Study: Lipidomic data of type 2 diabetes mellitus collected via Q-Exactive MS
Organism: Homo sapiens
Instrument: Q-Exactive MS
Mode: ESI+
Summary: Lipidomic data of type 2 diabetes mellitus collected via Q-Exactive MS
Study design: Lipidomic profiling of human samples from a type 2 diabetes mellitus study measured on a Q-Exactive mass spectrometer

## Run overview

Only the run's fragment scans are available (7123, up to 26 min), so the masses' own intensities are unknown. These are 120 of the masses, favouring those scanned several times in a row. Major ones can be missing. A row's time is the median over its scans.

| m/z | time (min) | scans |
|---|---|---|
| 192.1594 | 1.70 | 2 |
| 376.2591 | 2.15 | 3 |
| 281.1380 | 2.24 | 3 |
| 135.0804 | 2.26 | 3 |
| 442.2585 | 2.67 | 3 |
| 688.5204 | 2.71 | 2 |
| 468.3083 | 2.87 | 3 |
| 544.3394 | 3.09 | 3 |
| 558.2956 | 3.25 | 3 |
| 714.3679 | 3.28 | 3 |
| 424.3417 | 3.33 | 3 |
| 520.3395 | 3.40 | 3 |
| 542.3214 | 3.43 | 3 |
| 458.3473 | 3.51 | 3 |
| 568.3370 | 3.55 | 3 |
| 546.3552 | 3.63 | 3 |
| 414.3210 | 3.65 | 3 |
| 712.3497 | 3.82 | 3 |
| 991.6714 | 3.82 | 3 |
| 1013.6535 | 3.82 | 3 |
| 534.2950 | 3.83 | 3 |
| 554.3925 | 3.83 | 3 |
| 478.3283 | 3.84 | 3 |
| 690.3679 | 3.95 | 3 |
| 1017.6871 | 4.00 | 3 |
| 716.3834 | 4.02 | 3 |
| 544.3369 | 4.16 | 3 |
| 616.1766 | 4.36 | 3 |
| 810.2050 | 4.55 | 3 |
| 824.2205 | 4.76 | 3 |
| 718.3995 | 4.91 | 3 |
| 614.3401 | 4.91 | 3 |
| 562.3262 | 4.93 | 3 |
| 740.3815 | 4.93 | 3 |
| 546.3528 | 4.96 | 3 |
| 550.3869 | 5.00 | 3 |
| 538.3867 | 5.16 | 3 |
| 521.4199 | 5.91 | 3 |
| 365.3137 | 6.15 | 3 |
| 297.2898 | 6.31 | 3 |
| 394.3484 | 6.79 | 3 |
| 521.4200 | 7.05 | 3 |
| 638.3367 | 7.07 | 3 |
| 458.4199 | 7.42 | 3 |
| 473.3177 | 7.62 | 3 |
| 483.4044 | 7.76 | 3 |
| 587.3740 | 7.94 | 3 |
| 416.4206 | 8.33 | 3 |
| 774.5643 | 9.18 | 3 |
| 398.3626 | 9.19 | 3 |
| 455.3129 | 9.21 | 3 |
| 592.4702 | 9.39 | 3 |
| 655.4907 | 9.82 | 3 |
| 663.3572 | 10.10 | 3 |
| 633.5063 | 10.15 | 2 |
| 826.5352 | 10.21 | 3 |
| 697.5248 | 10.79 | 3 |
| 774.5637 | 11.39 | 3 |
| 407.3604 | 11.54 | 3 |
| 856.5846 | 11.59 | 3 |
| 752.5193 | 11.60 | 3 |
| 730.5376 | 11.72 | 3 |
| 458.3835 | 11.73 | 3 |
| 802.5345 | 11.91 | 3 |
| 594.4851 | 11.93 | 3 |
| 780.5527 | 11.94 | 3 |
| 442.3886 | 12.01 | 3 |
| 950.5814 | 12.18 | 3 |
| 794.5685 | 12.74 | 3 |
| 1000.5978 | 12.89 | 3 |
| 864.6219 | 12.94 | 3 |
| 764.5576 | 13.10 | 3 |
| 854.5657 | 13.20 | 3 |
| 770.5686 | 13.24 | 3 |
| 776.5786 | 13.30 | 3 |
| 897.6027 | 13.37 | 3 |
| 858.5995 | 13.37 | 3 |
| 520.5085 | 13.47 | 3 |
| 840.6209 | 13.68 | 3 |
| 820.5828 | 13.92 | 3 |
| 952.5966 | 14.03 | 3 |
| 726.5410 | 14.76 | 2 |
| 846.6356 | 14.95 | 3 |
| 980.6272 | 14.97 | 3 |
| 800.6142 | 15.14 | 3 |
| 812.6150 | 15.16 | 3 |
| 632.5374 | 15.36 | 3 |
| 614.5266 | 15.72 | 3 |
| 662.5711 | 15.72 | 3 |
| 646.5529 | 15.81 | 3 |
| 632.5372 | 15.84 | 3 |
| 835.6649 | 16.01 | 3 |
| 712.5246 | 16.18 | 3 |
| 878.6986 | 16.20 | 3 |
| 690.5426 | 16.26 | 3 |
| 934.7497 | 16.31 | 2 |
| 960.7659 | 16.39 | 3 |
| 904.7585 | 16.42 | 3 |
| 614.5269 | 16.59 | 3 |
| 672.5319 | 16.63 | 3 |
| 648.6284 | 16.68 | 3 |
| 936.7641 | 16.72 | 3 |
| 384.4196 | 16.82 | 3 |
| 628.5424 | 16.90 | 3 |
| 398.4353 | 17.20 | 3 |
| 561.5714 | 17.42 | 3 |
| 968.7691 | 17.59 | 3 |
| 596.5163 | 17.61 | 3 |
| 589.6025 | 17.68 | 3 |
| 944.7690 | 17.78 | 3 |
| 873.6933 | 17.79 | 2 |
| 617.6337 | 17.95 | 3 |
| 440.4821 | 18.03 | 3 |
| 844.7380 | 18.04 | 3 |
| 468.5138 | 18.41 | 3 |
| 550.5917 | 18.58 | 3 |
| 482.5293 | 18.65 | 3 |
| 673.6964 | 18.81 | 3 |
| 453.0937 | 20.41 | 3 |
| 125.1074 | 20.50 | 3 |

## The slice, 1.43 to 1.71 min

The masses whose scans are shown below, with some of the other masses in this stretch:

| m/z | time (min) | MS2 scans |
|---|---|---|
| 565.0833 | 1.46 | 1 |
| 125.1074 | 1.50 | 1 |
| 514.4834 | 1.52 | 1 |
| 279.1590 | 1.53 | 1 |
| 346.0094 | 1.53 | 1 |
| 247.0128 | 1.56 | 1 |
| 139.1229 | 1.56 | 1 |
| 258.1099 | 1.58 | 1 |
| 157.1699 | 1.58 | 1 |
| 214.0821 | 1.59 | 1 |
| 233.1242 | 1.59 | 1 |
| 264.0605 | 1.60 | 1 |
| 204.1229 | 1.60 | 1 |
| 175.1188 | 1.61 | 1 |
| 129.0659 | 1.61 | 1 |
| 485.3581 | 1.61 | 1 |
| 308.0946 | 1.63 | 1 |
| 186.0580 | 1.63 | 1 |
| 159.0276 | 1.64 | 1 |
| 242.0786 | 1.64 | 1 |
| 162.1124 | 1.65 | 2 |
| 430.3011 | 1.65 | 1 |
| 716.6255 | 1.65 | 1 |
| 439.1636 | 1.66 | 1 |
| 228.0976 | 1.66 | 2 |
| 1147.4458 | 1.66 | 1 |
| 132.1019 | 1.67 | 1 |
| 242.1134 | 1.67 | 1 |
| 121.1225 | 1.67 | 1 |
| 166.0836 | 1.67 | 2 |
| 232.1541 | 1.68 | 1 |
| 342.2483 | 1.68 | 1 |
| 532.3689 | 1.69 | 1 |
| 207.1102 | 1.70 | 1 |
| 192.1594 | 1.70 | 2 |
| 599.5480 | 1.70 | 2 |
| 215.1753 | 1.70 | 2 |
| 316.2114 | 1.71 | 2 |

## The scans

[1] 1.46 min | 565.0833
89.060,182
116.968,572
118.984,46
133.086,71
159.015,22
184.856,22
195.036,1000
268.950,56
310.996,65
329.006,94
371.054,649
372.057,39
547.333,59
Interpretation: Low-mass fragments fit 133.086 C6H13O3+, 89.060 C4H9O2+. Often a marker: 89.060 (polyethylene glycol unit); isomers are possible.

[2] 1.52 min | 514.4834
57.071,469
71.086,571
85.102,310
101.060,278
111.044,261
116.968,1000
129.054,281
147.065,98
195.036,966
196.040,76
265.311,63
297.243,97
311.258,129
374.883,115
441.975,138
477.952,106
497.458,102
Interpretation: Ion formula probably C31H64NO4+. Another ion of the same compound would help confirm this. Some main peaks are unassigned, so the spectrum may be mixed.

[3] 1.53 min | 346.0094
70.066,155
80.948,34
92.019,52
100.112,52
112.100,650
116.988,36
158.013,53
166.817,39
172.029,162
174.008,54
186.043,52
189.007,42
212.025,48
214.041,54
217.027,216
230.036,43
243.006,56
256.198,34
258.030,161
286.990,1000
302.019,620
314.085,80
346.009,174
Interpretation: Neutral losses: CO2 to 302.019. Low-mass fragments fit 100.112 C6H14N+, 70.066 C4H8N+. Often a marker: 70.066 (proline immonium); isomers are possible.

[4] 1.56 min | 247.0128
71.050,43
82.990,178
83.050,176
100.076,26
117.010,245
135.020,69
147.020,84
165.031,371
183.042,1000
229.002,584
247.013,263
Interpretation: Likely formula C5H12O7P2 ([M+H]+, ion C5H13O7P2+).
Peaks: 71.050 C4H7O+; 82.990 H4O3P+; 83.050 C5H7O+; 135.020 C4H8O3P+; 147.020 C5H8O3P+; 165.031 C5H10O4P+ loss of H3O3P; 229.002 C5H11O6P2+ loss of H2O; 247.013 C5H13O7P2+ precursor

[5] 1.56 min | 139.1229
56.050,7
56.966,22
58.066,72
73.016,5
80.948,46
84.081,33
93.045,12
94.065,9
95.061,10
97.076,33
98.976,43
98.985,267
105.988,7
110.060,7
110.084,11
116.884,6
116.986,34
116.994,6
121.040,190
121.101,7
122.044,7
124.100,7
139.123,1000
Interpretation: Ion formula probably C8H15N2+. A better scan would help confirm this.

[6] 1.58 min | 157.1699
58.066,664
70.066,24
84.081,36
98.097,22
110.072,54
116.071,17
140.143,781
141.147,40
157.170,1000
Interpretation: Tentatively 4-Amino-2,2,6,6-tetramethylpyridine, CC1(C)CC(N)CC(C)(C)N1 (C9H20N2, [M+H]+).
Peaks: 58.066 C3H8N+ loss of C6H13N; 84.081 C5H10N+ loss of C4H11N; 140.143 C9H18N+ loss of NH3; 157.170 C9H21N2+ precursor
Candidates for C9H20N2 [M+H]+, with the chance of each: 4-Amino-2,2,6,6-tetramethylpyridine, CC1(C)CC(N)CC(C)(C)N1: 0.53; none of these: 0.47

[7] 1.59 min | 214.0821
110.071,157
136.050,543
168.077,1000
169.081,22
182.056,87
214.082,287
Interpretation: [M+H]+ of C8H11N3O4, probably 3-(1H-imidazol-5-yl)-2-(methoxycarbonylamino)propanoic acid, COC(=O)NC(Cc1cnc[nH]1)C(=O)O. Class: Carboxylic acids and derivatives.
Peaks: 110.071 C5H8N3+ histidine immonium; 136.050 C6H6N3O+ loss of C2H6O3; 168.077 C7H10N3O2+ loss of CH2O2; 182.056 C7H8N3O3+ loss of CH4O; 214.082 C8H12N3O4+ precursor
Candidates for C8H11N3O4 [M+H]+, with the chance of each: 3-(1H-imidazol-5-yl)-2-(methoxycarbonylamino)propanoic acid, COC(=O)NC(Cc1cnc[nH]1)C(=O)O: 0.75; none of these: 0.25

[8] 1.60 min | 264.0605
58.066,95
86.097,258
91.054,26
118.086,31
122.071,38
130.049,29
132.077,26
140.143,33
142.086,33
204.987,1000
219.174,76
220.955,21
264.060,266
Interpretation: Ion formula probably C7H16NNaO6P+. Another ion of the same compound would help confirm this.
Peaks: 58.066 C3H8N+; 86.097 C5H12N+; 204.987 C4H7NaO6P+ loss of C3H9N; 264.060 C7H16NNaO6P+ precursor

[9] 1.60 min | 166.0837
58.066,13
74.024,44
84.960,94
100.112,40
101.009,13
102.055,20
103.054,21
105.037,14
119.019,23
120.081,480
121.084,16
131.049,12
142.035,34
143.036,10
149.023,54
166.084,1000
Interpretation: The ion is C7H13NNaO2+. Another ion of the same compound would help confirm this.

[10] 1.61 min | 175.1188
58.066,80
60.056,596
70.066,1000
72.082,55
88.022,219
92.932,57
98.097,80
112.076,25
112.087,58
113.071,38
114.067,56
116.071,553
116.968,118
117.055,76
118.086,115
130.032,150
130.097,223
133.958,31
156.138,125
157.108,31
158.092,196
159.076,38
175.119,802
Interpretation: Tentatively Arginine, NC(N)=NCCCC(N)C(=O)O (C6H14N4O2, [M+H]+). Class: Carboxylic acids and derivatives.
Peaks: 58.066 C3H8N+; 70.066 C4H8N+; 72.082 C4H10N+; 112.087 C5H10N3+ loss of CH5NO2; 114.067 C4H8N3O+ loss of C2H7NO; 116.071 C5H10NO2+ loss of CH5N3; 118.086 C5H12NO2+ loss of CH3N3; 130.097 C5H12N3O+ loss of CH3NO; 158.092 C6H12N3O2+ loss of NH3; 175.119 C6H15N4O2+ precursor
Candidates for C6H14N4O2 [M+H]+, with the chance of each: Arginine, NC(N)=NCCCC(N)C(=O)O: 0.68; none of these: 0.32

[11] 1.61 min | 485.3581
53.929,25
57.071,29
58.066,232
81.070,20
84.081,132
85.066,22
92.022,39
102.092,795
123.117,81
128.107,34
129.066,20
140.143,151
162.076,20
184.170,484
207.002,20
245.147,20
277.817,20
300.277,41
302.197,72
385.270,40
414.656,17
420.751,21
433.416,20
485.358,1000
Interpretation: [M+H]+ of C26H48N2O6; a weak lead is CC1(C)CC(OC(=O)CCC(=O)OC2CC(C)(C)N(CCO)C(C)(C)C2)CC(C)(C)N1CCO or something close to it. Class: Piperidines.
Peaks: 58.066 C3H8N+; 84.081 C5H10N+; 102.092 C5H12NO+; 123.117 C9H15+; 128.107 C7H14NO+; 140.143 C9H18N+; 184.170 C11H22NO+; 302.197 C15H28NO5+; 385.270 C20H37N2O5+; 485.358 C26H49N2O6+ precursor
Candidates for C26H48N2O6 [M+H]+, with the chance of each: CC1(C)CC(OC(=O)CCC(=O)OC2CC(C)(C)N(CCO)C(C)(C)C2)CC(C)(C)N1CCO: 0.40; CCON1C(C)(C)CC(OC(=O)CCC(=O)OC2CC(C)(C)N(OCC)C(C)(C)C2)CC1(C)C: 0.03; CC1(C)CC(O)CC(C)(C)N1CCOC(=O)CCC(=O)OC1CC(C)(C)N(CCO)C(C)(C)C1 (in silico): 0.03; CC(O)N1C(C)(C)CC(OC(=O)CCC(=O)OC2CC(C)(C)N(C(C)O)C(C)(C)C2)CC1(C)C: 0.03; none of these: 0.51

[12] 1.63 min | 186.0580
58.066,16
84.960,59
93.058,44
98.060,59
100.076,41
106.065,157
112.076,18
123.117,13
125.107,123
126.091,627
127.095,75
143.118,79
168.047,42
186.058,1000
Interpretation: Ion formula probably C8H12NO2S+. The call may need more than this one scan.
Peaks: 98.060 C5H8NO+ loss of C3H4OS; 100.076 C5H10NO+ loss of C3H2OS; 106.065 C7H8N+ loss of CH4O2S; 126.091 C7H12NO+ loss of COS; 168.047 C8H10NOS+ loss of H2O; 186.058 C8H12NO2S+ precursor

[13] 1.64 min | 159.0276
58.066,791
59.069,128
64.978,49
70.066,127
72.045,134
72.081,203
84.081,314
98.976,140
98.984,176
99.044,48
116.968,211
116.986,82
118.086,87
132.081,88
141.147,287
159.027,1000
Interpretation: Low-mass fragments fit 99.044 C5H7O2+.

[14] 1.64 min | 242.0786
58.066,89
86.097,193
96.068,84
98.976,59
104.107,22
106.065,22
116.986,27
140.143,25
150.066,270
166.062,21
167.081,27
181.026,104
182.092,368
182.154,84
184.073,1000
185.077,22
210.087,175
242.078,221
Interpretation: Ion formula probably C7H17NO6P+. A better scan would help confirm this.
Peaks: 58.066 C3H8N+; 86.097 C5H12N+; 181.026 C5H10O5P+ loss of C2H7NO; 184.073 C5H15NO4P+ loss of C2H2O2; 242.078 C7H17NO6P+ precursor
Candidates for C7H17NO6P [M+H]+, with the chance of each: C[N+](C)(C)CCOP(=O)(O)OCC(=O)O: 0.24; none of these: 0.76

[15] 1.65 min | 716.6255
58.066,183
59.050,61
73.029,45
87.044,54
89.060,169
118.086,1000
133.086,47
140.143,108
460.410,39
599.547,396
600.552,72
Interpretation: Low-mass fragments fit 118.086 C5H12NO2+, 89.060 C4H9O2+, 87.044 C4H7O2+. Often a marker: 89.060 (polyethylene glycol unit); isomers are possible.

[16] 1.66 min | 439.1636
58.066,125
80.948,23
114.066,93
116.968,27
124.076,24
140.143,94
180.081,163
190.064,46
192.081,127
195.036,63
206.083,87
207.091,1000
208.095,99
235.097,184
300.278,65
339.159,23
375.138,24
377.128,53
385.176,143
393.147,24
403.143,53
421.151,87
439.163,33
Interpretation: [M+H]+ of C22H23ClN6O2; a weak lead is CC(O)CCc1nc(Cl)c(CO)n1Cc1ccc(-c2ccccc2-c2nn[nH]n2)cc1 or something close to it.
Peaks: 58.066 C3H8N+; 114.066 C4H8N3O+; 140.143 C9H18N+; 180.081 C13H10N+; 190.064 C8H13ClNO2+; 192.081 C14H10N+; 207.091 C14H11N2+; 235.097 C8H16ClN4O2+; 377.128 C20H18ClN6+ loss of C2H6O2; 403.143 C22H20ClN6+ loss of 2 H2O; 439.163 C22H24ClN6O2+ precursor
Candidates for C22H23ClN6O2 [M+H]+, with the chance of each: CC(O)CCc1nc(Cl)c(CO)n1Cc1ccc(-c2ccccc2-c2nn[nH]n2)cc1: 0.41; CCCC(O)c1nc(Cl)c(CO)n1Cc1ccc(-c2ccccc2-c2nn[nH]n2)cc1: 0.06; none of these: 0.53

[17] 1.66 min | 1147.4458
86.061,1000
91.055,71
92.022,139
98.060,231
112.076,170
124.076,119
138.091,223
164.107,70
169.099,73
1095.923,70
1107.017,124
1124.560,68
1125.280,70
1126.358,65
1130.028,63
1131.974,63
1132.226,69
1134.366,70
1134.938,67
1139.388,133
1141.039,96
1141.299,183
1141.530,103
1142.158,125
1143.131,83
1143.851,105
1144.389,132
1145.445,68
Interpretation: Low-mass fragments fit 164.107 C10H14NO+, 138.091 C8H12NO+, 124.076 C7H10NO+, 112.076 C6H10NO+, 98.060 C5H8NO+, 91.055 C7H7+, 86.061 C4H8NO+.

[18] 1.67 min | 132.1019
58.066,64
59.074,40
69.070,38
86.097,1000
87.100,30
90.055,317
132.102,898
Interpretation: [M+H]+ of C6H13NO2; a weak lead is Leucine, CC(C)CC(N)C(=O)O or something close to it. Class: Carboxylic acids and derivatives.
Peaks: 58.066 C3H8N+ loss of C3H6O2; 86.097 C5H12N+ loss of CH2O2; 90.055 C3H8NO2+ loss of C3H6; 132.102 C6H14NO2+ precursor

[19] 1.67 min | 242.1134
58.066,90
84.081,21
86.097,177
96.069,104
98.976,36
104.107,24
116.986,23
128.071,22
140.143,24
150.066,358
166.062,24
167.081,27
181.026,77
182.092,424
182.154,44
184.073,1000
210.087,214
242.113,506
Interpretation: Neutral losses: CH4O to 210.087, C2H4O2 to 182.092. Low-mass fragments fit 86.097 C5H12N+, 58.066 C3H8N+.

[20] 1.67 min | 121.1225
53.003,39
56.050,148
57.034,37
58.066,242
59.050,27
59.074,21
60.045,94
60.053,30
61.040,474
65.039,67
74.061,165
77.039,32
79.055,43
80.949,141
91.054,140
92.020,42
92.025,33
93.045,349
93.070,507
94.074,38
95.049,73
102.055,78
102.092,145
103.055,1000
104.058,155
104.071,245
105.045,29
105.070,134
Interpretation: Not annotated.

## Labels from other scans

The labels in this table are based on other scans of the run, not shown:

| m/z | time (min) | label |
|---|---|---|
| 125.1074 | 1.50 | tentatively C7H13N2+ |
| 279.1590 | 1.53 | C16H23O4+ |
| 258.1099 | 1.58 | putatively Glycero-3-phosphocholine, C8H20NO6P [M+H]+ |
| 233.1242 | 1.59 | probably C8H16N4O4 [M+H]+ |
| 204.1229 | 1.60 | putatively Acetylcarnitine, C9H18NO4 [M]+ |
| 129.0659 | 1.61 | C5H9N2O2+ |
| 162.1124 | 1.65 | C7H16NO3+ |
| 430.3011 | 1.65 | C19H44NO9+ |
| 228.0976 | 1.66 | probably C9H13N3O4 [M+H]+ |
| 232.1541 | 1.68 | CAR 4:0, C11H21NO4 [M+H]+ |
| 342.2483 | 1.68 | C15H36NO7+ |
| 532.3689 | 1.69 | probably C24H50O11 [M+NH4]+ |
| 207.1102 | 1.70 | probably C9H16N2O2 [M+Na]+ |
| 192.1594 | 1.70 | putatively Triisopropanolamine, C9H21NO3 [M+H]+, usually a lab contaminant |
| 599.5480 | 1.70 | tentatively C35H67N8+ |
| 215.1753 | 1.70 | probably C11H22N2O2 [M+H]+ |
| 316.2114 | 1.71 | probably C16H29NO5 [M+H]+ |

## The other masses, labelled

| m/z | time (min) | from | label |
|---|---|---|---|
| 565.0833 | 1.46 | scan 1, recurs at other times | not assigned (perhaps background, or a peak's tail) |
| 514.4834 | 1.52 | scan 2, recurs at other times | tentatively C31H64NO4+ (the spectrum may be mixed) (perhaps background, or a peak's tail) |
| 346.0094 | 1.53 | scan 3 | not assigned |
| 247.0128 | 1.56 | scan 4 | probably C5H12O7P2 [M+H]+ |
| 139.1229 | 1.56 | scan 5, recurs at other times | tentatively C8H15N2+ (perhaps background, or a peak's tail) |
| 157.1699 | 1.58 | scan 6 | tentatively 4-Amino-2,2,6,6-tetramethylpyridine, C9H20N2 [M+H]+, usually a lab contaminant |
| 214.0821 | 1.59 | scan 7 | likely 3-(1H-imidazol-5-yl)-2-(methoxycarbonylamino)propanoic acid, C8H11N3O4 [M+H]+ |
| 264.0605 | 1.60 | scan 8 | tentatively C7H16NNaO6P+ |
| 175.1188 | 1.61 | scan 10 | tentatively Arginine, C6H14N4O2 [M+H]+ |
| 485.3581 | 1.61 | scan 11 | tentatively CC1(C)CC(OC(=O)CCC(=O)OC2CC(C)(C)N(CCO)C(C)(C)C2)CC(C)(C)N1CCO or an isomer, C26H48N2O6 [M+H]+, usually a lab contaminant |
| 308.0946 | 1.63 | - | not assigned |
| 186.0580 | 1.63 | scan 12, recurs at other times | tentatively C8H12NO2S+ (perhaps background, or a peak's tail) |
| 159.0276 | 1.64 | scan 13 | not assigned |
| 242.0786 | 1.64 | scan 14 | tentatively C7H17NO6P+ |
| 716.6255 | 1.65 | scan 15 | not assigned |
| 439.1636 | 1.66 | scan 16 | tentatively CC(O)CCc1nc(Cl)c(CO)n1Cc1ccc(-c2ccccc2-c2nn[nH]n2)cc1 or an isomer, C22H23ClN6O2 [M+H]+ |
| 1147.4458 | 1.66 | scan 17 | not assigned |
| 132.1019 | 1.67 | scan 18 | tentatively Leucine or an isomer, C6H13NO2 [M+H]+ |
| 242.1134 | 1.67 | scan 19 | not assigned |
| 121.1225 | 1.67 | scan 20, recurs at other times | not assigned (perhaps background, or a peak's tail) |
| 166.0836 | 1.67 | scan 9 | probably C7H13NNaO2+ |